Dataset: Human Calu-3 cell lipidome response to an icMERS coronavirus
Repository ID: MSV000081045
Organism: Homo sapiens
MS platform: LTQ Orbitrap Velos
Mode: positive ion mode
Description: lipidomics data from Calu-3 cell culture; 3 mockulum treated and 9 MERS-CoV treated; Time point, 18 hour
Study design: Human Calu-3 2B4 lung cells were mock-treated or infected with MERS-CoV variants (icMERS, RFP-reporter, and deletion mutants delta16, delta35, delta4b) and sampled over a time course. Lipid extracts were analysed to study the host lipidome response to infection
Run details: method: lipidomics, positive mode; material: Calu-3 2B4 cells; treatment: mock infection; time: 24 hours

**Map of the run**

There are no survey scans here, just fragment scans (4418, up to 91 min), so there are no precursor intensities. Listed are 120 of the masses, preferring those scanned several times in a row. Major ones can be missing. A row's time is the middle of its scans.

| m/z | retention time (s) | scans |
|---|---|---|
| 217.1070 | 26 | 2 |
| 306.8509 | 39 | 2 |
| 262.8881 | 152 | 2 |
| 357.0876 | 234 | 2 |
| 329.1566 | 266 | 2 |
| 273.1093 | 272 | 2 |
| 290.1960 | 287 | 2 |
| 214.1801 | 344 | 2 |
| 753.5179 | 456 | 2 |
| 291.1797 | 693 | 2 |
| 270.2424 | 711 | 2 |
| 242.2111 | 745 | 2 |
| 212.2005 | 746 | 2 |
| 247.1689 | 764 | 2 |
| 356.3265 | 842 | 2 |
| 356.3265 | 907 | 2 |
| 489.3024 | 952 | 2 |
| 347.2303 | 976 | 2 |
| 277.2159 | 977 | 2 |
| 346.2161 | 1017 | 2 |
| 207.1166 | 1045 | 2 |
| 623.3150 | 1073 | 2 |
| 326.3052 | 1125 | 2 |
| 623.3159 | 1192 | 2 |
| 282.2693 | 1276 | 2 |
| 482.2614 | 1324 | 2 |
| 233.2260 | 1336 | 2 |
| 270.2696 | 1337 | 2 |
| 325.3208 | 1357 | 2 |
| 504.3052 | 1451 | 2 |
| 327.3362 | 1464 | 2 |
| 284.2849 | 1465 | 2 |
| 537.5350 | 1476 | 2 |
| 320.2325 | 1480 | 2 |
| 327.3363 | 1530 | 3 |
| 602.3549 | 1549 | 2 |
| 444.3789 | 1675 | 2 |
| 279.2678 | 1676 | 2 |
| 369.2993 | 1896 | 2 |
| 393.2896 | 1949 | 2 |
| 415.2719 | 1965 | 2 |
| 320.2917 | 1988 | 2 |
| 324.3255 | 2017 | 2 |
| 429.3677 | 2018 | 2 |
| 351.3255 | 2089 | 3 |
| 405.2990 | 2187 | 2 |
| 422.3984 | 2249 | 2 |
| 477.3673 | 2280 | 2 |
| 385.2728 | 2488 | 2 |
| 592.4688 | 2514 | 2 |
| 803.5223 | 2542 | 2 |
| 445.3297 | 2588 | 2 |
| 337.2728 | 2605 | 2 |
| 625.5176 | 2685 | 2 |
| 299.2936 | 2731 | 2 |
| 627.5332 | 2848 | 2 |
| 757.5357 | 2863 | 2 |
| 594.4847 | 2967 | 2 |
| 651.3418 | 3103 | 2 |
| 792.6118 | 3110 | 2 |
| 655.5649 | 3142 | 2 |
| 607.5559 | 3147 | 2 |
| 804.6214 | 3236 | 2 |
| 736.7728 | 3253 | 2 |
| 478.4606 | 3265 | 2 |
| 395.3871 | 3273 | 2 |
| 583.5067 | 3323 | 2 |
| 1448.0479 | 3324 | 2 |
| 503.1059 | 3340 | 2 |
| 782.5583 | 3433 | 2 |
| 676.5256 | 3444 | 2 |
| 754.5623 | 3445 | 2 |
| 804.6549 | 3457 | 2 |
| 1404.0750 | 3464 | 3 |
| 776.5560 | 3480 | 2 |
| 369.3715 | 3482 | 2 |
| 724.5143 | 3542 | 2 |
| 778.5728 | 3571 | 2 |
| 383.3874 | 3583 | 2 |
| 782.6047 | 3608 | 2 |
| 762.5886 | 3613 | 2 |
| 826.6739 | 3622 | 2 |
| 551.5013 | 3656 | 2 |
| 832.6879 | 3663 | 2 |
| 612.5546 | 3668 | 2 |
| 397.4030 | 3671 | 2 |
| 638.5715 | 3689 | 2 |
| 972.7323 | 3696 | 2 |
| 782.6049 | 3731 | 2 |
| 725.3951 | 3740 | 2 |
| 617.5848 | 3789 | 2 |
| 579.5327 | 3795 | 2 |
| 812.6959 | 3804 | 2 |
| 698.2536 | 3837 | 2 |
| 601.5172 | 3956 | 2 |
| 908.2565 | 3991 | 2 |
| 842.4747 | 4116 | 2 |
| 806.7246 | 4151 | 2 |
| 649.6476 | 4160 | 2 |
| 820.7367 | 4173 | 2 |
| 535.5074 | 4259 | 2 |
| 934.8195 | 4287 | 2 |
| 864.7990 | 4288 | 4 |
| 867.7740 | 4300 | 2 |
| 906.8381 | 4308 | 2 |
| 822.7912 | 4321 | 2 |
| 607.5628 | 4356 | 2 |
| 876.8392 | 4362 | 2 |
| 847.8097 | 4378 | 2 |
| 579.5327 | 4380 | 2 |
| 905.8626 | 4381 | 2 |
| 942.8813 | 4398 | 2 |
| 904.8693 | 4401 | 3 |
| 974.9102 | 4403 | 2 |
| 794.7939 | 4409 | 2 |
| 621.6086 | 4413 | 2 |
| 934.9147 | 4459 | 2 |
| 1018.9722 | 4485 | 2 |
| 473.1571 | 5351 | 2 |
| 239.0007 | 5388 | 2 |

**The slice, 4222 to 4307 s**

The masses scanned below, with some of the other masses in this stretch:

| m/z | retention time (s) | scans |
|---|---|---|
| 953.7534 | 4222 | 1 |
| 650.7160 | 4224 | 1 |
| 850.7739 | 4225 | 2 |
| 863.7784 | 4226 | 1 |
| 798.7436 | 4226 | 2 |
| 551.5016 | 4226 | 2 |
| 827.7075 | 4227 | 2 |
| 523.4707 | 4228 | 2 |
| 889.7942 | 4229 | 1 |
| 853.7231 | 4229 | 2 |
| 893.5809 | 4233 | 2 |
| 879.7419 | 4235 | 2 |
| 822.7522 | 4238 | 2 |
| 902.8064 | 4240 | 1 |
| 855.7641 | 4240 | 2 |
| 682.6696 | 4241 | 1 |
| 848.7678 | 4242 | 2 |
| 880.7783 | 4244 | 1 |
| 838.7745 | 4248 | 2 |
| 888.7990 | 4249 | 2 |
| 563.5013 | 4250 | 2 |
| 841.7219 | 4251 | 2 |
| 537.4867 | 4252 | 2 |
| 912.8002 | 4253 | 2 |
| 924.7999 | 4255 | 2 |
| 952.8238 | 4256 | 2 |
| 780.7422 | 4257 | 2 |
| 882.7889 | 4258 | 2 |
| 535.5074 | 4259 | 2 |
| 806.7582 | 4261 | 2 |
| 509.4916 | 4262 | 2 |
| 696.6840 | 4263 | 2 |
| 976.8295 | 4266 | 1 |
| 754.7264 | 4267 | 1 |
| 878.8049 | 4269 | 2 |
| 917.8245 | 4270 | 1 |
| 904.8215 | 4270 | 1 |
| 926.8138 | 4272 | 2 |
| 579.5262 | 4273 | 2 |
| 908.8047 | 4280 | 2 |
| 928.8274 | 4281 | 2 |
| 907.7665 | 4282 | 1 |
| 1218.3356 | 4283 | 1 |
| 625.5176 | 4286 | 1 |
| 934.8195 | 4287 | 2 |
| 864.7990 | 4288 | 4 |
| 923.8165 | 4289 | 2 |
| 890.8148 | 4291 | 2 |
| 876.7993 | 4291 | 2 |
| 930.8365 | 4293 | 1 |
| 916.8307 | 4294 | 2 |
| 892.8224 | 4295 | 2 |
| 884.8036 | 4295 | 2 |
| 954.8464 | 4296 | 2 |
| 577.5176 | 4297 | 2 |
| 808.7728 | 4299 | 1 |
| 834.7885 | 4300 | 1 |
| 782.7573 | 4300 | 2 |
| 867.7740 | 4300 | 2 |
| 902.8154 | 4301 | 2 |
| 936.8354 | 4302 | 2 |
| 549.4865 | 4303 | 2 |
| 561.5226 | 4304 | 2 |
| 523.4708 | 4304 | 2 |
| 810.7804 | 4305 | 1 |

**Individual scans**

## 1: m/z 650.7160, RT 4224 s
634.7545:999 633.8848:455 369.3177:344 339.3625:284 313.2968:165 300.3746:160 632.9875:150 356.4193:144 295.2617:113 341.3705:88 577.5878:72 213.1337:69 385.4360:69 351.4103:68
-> Reads as inorganic or metal-containing ion. A better scan would help confirm this. Confidence 0.76.

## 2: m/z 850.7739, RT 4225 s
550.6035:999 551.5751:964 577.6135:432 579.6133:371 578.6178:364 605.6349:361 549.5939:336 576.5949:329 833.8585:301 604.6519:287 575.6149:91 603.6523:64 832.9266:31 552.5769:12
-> Ion formula probably C53H102NO6+. What was isolated is the M+2 isotope of that ion. Confidence 0.53.

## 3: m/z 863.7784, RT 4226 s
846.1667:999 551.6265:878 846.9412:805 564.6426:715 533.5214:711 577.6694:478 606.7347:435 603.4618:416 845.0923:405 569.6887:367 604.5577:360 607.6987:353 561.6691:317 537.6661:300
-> Ion formula probably C53H103N2O6+. Another ion of the same compound would help confirm this.

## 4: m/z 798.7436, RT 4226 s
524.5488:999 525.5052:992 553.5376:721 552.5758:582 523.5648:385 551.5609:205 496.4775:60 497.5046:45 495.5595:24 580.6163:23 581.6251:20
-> Ion formula probably C49H98NO6+. What was isolated is the M+2 isotope of that ion.

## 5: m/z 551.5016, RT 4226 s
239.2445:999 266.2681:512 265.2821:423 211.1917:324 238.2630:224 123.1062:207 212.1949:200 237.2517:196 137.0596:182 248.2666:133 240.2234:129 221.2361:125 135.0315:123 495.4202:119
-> Ion formula probably C35H67O4+. A better scan would help confirm this. Some main peaks are unassigned, so the spectrum may be mixed.

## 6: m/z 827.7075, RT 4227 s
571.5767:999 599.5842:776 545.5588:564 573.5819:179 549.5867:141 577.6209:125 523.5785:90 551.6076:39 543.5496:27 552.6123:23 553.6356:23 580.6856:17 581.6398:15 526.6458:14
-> Ion formula C51H96NaO6+; adduct and structure open. A better scan would help confirm this.

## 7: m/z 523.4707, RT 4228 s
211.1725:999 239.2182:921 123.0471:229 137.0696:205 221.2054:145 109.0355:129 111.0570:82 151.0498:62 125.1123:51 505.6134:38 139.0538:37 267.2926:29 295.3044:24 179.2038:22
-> Ion formula C33H63O4+; adduct and structure open. A better scan would help confirm this. Some main peaks are unassigned, so the spectrum may be mixed.

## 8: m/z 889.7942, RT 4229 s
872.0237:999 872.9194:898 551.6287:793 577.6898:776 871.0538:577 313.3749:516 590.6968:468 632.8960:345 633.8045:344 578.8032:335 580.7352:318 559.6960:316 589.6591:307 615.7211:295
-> Ion formula probably C55H105N2O6+. Another ion of the same compound would help confirm this.

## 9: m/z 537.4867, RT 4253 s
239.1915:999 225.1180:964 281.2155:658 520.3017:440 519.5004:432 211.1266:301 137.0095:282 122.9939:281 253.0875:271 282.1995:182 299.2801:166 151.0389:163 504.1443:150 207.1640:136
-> Ion formula C34H65O4+; adduct and structure open. A better scan would help confirm this.

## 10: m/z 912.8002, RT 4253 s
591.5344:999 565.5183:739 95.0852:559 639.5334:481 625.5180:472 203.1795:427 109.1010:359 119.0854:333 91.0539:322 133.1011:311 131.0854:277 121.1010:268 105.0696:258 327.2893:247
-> Lipid: TG 55:5 (C58H102O6, [M+NH4]+).
Peaks:
  91.0539 = C7H7+
  95.0852 = C7H11+
  105.0696 = C8H9+
  109.1010 = C8H13+
  119.0854 = C9H11+
  121.1010 = C9H13+
  131.0854 = C10H11+
  133.1011 = C10H13+
  203.1795 = C15H23+
  327.2893 = C20H39O3+
  565.5183 = C36H69O4+
  591.5344 = C38H71O4+
  625.5180 = C41H69O4+
  639.5334 = C42H71O4+

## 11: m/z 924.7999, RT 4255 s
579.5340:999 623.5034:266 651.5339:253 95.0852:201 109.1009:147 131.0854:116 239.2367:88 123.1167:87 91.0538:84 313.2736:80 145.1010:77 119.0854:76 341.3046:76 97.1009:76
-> triacylglycerol; TG 56:6; C59H102O6; [M+NH4]+.
Peaks:
  91.0538 = C7H7+
  95.0852 = C7H11+
  97.1009 = C7H13+
  109.1009 = C8H13+
  119.0854 = C9H11+
  123.1167 = C9H15+
  131.0854 = C10H11+
  145.1010 = C11H13+
  239.2367 = C16H31O+
  313.2736 = C19H37O3+
  341.3046 = C21H41O3+
  579.5340 = C37H71O4+
  623.5034 = C41H67O4+
  651.5339 = C43H71O4+

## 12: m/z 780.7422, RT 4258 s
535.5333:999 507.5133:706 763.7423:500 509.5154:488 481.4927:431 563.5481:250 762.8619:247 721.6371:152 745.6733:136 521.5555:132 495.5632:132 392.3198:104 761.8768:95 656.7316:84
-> Ion formula C49H98NO5+; adduct and structure open. Confidence 0.94.
Peaks:
  507.5133 = C34H67O2+

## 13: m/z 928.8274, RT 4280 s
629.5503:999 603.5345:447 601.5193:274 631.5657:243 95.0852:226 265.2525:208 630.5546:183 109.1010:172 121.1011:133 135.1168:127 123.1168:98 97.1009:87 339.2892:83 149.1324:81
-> Level 3: TG 56:4 | C59H106O6 | [M+NH4]+.
Peaks:
  95.0852 = C7H11+
  97.1009 = C7H13+
  109.1010 = C8H13+
  121.1011 = C9H13+
  123.1168 = C9H15+
  135.1168 = C10H15+
  149.1324 = C11H17+
  265.2525 = C18H33O+
  339.2892 = C21H39O3+
  601.5193 = C39H69O4+
  603.5345 = C39H71O4+
  629.5503 = C41H73O4+
  631.5657 = C41H75O4+

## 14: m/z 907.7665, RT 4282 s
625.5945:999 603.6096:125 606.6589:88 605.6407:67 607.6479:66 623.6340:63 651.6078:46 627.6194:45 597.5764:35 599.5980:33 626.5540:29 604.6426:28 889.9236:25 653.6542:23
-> Ion formula probably C57H104NaO6+. A better scan would help confirm this.

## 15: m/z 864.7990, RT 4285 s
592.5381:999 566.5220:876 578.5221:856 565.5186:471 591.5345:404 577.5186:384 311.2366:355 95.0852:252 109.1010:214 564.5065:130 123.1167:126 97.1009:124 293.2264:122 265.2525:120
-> [M+NH4]+ of TG 51:1, C54H102O6 (rule-based lipid annotation).
Peaks:
  95.0852 = C7H11+
  97.1009 = C7H13+
  109.1010 = C8H13+
  123.1167 = C9H15+
  265.2525 = C18H33O+
  293.2264 = C22H29+
  311.2366 = C22H31O+
  565.5186 = C36H69O4+
  577.5186 = C37H69O4+
  591.5345 = C38H71O4+

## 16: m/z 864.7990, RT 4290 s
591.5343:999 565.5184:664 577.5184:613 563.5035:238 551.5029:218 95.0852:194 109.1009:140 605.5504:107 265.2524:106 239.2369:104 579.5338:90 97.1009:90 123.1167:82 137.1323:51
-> [M+NH4]+ of TG 51:1, C54H102O6 (rule-based lipid annotation).
Peaks:
  95.0852 = C7H11+
  97.1009 = C7H13+
  109.1009 = C8H13+
  123.1167 = C9H15+
  137.1323 = C10H17+
  239.2369 = C16H31O+
  265.2524 = C18H33O+
  551.5029 = C35H67O4+
  563.5035 = C36H67O4+
  565.5184 = C36H69O4+
  577.5184 = C37H69O4+
  579.5338 = C37H71O4+
  591.5343 = C38H71O4+
  605.5504 = C39H73O4+

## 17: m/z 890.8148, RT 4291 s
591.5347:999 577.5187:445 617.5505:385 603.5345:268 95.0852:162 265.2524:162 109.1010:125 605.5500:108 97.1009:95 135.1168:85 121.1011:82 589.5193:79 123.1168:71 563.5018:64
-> [M+NH4]+ of TG 53:2, C56H104O6 (rule-based lipid annotation).
Peaks:
  95.0852 = C7H11+
  97.1009 = C7H13+
  109.1010 = C8H13+
  121.1011 = C9H13+
  123.1168 = C9H15+
  135.1168 = C10H15+
  265.2524 = C18H33O+
  563.5018 = C36H67O4+
  577.5187 = C37H69O4+
  589.5193 = C38H69O4+
  591.5347 = C38H71O4+
  603.5345 = C39H71O4+
  605.5500 = C39H73O4+
  617.5505 = C40H73O4+

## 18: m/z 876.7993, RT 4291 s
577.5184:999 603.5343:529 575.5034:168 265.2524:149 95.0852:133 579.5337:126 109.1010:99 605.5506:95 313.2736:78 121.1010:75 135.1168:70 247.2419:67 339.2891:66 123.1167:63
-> [M+NH4]+ of TG 52:2, C55H102O6 (rule-based lipid annotation).
Peaks:
  95.0852 = C7H11+
  109.1010 = C8H13+
  121.1010 = C9H13+
  123.1167 = C9H15+
  135.1168 = C10H15+
  247.2419 = C18H31+
  265.2524 = C18H33O+
  313.2736 = C19H37O3+
  339.2891 = C21H39O3+
  575.5034 = C37H67O4+
  577.5184 = C37H69O4+
  579.5337 = C37H71O4+
  603.5343 = C39H71O4+
  605.5506 = C39H73O4+

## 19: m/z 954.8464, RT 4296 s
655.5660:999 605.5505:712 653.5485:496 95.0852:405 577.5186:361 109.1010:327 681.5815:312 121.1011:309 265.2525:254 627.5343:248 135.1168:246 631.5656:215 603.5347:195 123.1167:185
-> Lipid: TG 58:5 (C61H108O6, [M+NH4]+).
Peaks:
  95.0852 = C7H11+
  109.1010 = C8H13+
  121.1011 = C9H13+
  123.1167 = C9H15+
  135.1168 = C10H15+
  265.2525 = C18H33O+
  577.5186 = C37H69O4+
  603.5347 = C39H71O4+
  605.5505 = C39H73O4+
  627.5343 = C41H71O4+
  631.5656 = C41H75O4+
  653.5485 = C43H73O4+
  655.5660 = C43H75O4+
  681.5815 = C45H77O4+

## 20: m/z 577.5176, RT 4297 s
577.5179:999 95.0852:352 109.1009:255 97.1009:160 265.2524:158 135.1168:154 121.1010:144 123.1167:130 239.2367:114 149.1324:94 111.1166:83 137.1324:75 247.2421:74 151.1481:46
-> Ion formula C37H69O4+; adduct and structure open. Confidence 1.00. Class: Glycerolipids.
Peaks:
  95.0852 = C7H11+
  97.1009 = C7H13+
  109.1009 = C8H13+
  111.1166 = C8H15+
  121.1010 = C9H13+
  123.1167 = C9H15+
  135.1168 = C10H15+
  137.1324 = C10H17+
  149.1324 = C11H17+
  151.1481 = C11H19+
  239.2367 = C16H31O+
  247.2421 = C18H31+
  265.2524 = C18H33O+
  577.5179 = C37H69O4+ (precursor)

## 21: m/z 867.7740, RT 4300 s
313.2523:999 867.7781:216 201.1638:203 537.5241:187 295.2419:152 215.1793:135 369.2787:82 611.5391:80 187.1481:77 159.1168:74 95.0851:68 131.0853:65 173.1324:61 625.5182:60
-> Ion formula probably C57H103O5+.
Peaks:
  95.0851 = C7H11+
  131.0853 = C10H11+
  159.1168 = C12H15+
  173.1324 = C13H17+
  187.1481 = C14H19+
  201.1638 = C15H21+
  215.1793 = C16H23+
  295.2419 = C22H31+
  313.2523 = C22H33O+
  369.2787 = C25H37O2+
  537.5241 = C35H69O3+
  611.5391 = C41H71O3+
  625.5182 = C41H69O4+
  867.7781 = C57H103O5+ (precursor)

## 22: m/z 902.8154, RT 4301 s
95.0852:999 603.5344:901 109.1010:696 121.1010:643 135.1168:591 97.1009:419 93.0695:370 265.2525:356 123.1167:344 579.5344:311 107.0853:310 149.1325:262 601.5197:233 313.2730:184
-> [M+NH4]+ of TG 54:3, C57H104O6 (rule-based lipid annotation).
Peaks:
  93.0695 = C7H9+
  95.0852 = C7H11+
  97.1009 = C7H13+
  107.0853 = C8H11+
  109.1010 = C8H13+
  121.1010 = C9H13+
  123.1167 = C9H15+
  135.1168 = C10H15+
  149.1325 = C11H17+
  265.2525 = C18H33O+
  313.2730 = C19H37O3+
  579.5344 = C37H71O4+
  601.5197 = C39H69O4+
  603.5344 = C39H71O4+

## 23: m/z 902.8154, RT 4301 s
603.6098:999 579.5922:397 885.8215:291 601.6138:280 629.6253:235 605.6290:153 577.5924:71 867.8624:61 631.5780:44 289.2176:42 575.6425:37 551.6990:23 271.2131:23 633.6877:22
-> Ion formula C57H108NO6+; adduct and structure open.

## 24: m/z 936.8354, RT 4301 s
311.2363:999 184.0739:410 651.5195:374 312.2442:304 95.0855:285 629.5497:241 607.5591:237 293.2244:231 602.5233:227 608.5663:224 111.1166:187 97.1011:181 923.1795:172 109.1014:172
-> Fragments with one fitting formula: 111.1166 C8H15+, 109.1014 C8H13+, 97.1011 C7H13+, 95.0855 C7H11+. No formula scored well. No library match.

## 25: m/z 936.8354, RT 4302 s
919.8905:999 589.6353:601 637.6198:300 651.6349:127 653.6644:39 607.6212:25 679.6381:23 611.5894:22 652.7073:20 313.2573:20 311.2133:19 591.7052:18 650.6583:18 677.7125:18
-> Ion formula probably C61H110NO5+. A better scan would help confirm this.

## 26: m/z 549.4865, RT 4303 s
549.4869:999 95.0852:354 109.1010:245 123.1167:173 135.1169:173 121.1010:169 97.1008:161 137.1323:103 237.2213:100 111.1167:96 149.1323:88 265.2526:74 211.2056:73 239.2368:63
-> Ion formula C35H65O4+; adduct and structure open. Confidence 0.99. Class: Glycerolipids.
Peaks:
  95.0852 = C7H11+
  97.1008 = C7H13+
  109.1010 = C8H13+
  111.1167 = C8H15+
  121.1010 = C9H13+
  123.1167 = C9H15+
  135.1169 = C10H15+
  137.1323 = C10H17+
  149.1323 = C11H17+
  211.2056 = C14H27O+
  237.2213 = C16H29O+
  239.2368 = C16H31O+
  265.2526 = C18H33O+
  549.4869 = C35H65O4+ (precursor)

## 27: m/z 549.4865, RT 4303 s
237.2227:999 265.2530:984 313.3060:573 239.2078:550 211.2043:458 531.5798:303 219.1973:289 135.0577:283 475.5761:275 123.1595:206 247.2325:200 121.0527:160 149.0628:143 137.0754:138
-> Ion formula probably C35H65O4+.

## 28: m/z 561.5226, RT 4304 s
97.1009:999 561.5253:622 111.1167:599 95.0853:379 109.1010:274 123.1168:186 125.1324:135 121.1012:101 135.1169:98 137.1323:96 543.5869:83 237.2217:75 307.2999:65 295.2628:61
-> Candidate ion formulas, none certain: C37H69O3+, score 0.88. If C37H69O3+: fragment formulas: 307.2999 C21H39O+, 295.2628 C19H35O2+, 237.2217 C16H29O+, 137.1323 C10H17+, 135.1169 C10H15+, 125.1324 C9H17+, 123.1168 C9H15+, 121.1012 C9H13+, 111.1167 C8H15+, 109.1010 C8H13+, 97.1009 C7H13+, 95.0853 C7H11+. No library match.

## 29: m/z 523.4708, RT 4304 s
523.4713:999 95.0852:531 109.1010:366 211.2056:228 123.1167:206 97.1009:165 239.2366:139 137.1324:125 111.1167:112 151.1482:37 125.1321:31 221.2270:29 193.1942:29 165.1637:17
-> Ion formula probably C33H63O4+.
Peaks:
  95.0852 = C7H11+
  97.1009 = C7H13+
  109.1010 = C8H13+
  111.1167 = C8H15+
  123.1167 = C9H15+
  125.1321 = C9H17+
  137.1324 = C10H17+
  151.1482 = C11H19+
  193.1942 = C14H25+
  211.2056 = C14H27O+
  221.2270 = C16H29+
  239.2366 = C16H31O+
  523.4713 = C33H63O4+ (precursor)

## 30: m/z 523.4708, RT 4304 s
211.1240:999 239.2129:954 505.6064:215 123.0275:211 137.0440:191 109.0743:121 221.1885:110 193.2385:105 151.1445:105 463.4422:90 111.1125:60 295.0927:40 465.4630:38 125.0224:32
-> Ion formula C33H63O4+; adduct and structure open. A better scan would help confirm this. Some main peaks are unassigned, so the spectrum may be mixed.

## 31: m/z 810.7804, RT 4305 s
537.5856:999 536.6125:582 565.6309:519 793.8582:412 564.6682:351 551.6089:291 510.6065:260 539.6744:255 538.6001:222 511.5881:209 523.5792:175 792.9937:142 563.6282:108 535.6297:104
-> Ion formula probably C51H102NO5+. What was isolated is the M+2 isotope of that ion.

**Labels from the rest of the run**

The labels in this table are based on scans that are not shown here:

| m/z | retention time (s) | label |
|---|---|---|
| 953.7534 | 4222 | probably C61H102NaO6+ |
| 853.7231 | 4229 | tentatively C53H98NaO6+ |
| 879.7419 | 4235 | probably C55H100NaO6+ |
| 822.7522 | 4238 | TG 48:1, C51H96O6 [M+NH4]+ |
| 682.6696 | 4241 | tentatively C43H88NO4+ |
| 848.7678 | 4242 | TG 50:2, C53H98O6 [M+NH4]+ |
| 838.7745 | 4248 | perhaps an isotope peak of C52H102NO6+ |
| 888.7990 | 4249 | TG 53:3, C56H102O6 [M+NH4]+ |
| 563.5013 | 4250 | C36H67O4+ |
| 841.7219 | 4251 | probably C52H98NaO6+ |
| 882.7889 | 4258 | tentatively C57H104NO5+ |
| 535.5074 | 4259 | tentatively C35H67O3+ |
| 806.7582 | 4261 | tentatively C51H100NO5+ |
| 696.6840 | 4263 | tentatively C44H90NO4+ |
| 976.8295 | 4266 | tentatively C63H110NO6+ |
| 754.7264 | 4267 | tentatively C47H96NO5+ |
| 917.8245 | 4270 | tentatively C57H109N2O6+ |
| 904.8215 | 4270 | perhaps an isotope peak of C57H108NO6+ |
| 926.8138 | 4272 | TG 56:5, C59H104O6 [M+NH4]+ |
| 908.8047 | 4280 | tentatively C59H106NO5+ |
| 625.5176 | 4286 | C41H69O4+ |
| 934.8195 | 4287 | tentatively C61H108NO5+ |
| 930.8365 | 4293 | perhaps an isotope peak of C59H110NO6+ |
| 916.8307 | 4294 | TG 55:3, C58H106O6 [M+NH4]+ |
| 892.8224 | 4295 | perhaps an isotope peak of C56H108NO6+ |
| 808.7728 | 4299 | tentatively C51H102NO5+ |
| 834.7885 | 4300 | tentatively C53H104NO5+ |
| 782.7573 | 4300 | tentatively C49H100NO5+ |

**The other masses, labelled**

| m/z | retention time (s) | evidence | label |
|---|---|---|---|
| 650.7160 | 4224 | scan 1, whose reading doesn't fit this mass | no label |
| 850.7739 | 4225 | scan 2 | perhaps an isotope peak of C53H102NO6+ |
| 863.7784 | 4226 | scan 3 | tentatively C53H103N2O6+ |
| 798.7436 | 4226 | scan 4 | perhaps an isotope peak of C49H98NO6+ |
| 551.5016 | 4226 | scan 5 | tentatively C35H67O4+ (the spectrum may be mixed) |
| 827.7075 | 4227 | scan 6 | probably C51H96NaO6+ |
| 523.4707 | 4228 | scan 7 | probably C33H63O4+ (the spectrum may be mixed) |
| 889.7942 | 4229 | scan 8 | tentatively C55H105N2O6+ |
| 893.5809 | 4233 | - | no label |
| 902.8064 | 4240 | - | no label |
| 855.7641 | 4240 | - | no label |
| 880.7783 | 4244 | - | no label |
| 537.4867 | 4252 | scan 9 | probably C34H65O4+ |
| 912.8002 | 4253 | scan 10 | TG 55:5, C58H102O6 [M+NH4]+ |
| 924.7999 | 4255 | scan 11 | TG 56:6, C59H102O6 [M+NH4]+ |
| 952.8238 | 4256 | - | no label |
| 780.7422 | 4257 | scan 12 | C49H98NO5+ |
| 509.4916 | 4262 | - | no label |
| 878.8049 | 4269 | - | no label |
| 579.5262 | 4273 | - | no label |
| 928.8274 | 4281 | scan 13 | TG 56:4, C59H106O6 [M+NH4]+ |
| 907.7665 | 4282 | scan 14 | tentatively C57H104NaO6+ |
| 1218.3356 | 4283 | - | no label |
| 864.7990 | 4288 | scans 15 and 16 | TG 51:1, C54H102O6 [M+NH4]+ |
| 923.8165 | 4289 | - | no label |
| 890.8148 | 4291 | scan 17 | TG 53:2, C56H104O6 [M+NH4]+ |
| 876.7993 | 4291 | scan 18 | TG 52:2, C55H102O6 [M+NH4]+ |
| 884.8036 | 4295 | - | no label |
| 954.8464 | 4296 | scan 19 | TG 58:5, C61H108O6 [M+NH4]+ |
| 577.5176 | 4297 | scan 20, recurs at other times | C37H69O4+ (perhaps background, or a peak's tail) |
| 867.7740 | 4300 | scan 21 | tentatively C57H103O5+ |
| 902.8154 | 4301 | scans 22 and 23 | TG 54:3, C57H104O6 [M+NH4]+ |
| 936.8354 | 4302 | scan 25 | tentatively C61H110NO5+ |
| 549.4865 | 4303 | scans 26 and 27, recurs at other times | C35H65O4+ (perhaps background, or a peak's tail) |
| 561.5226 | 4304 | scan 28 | no label |
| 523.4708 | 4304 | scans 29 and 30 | tentatively C33H63O4+ |
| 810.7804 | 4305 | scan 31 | perhaps an isotope peak of C51H102NO5+ |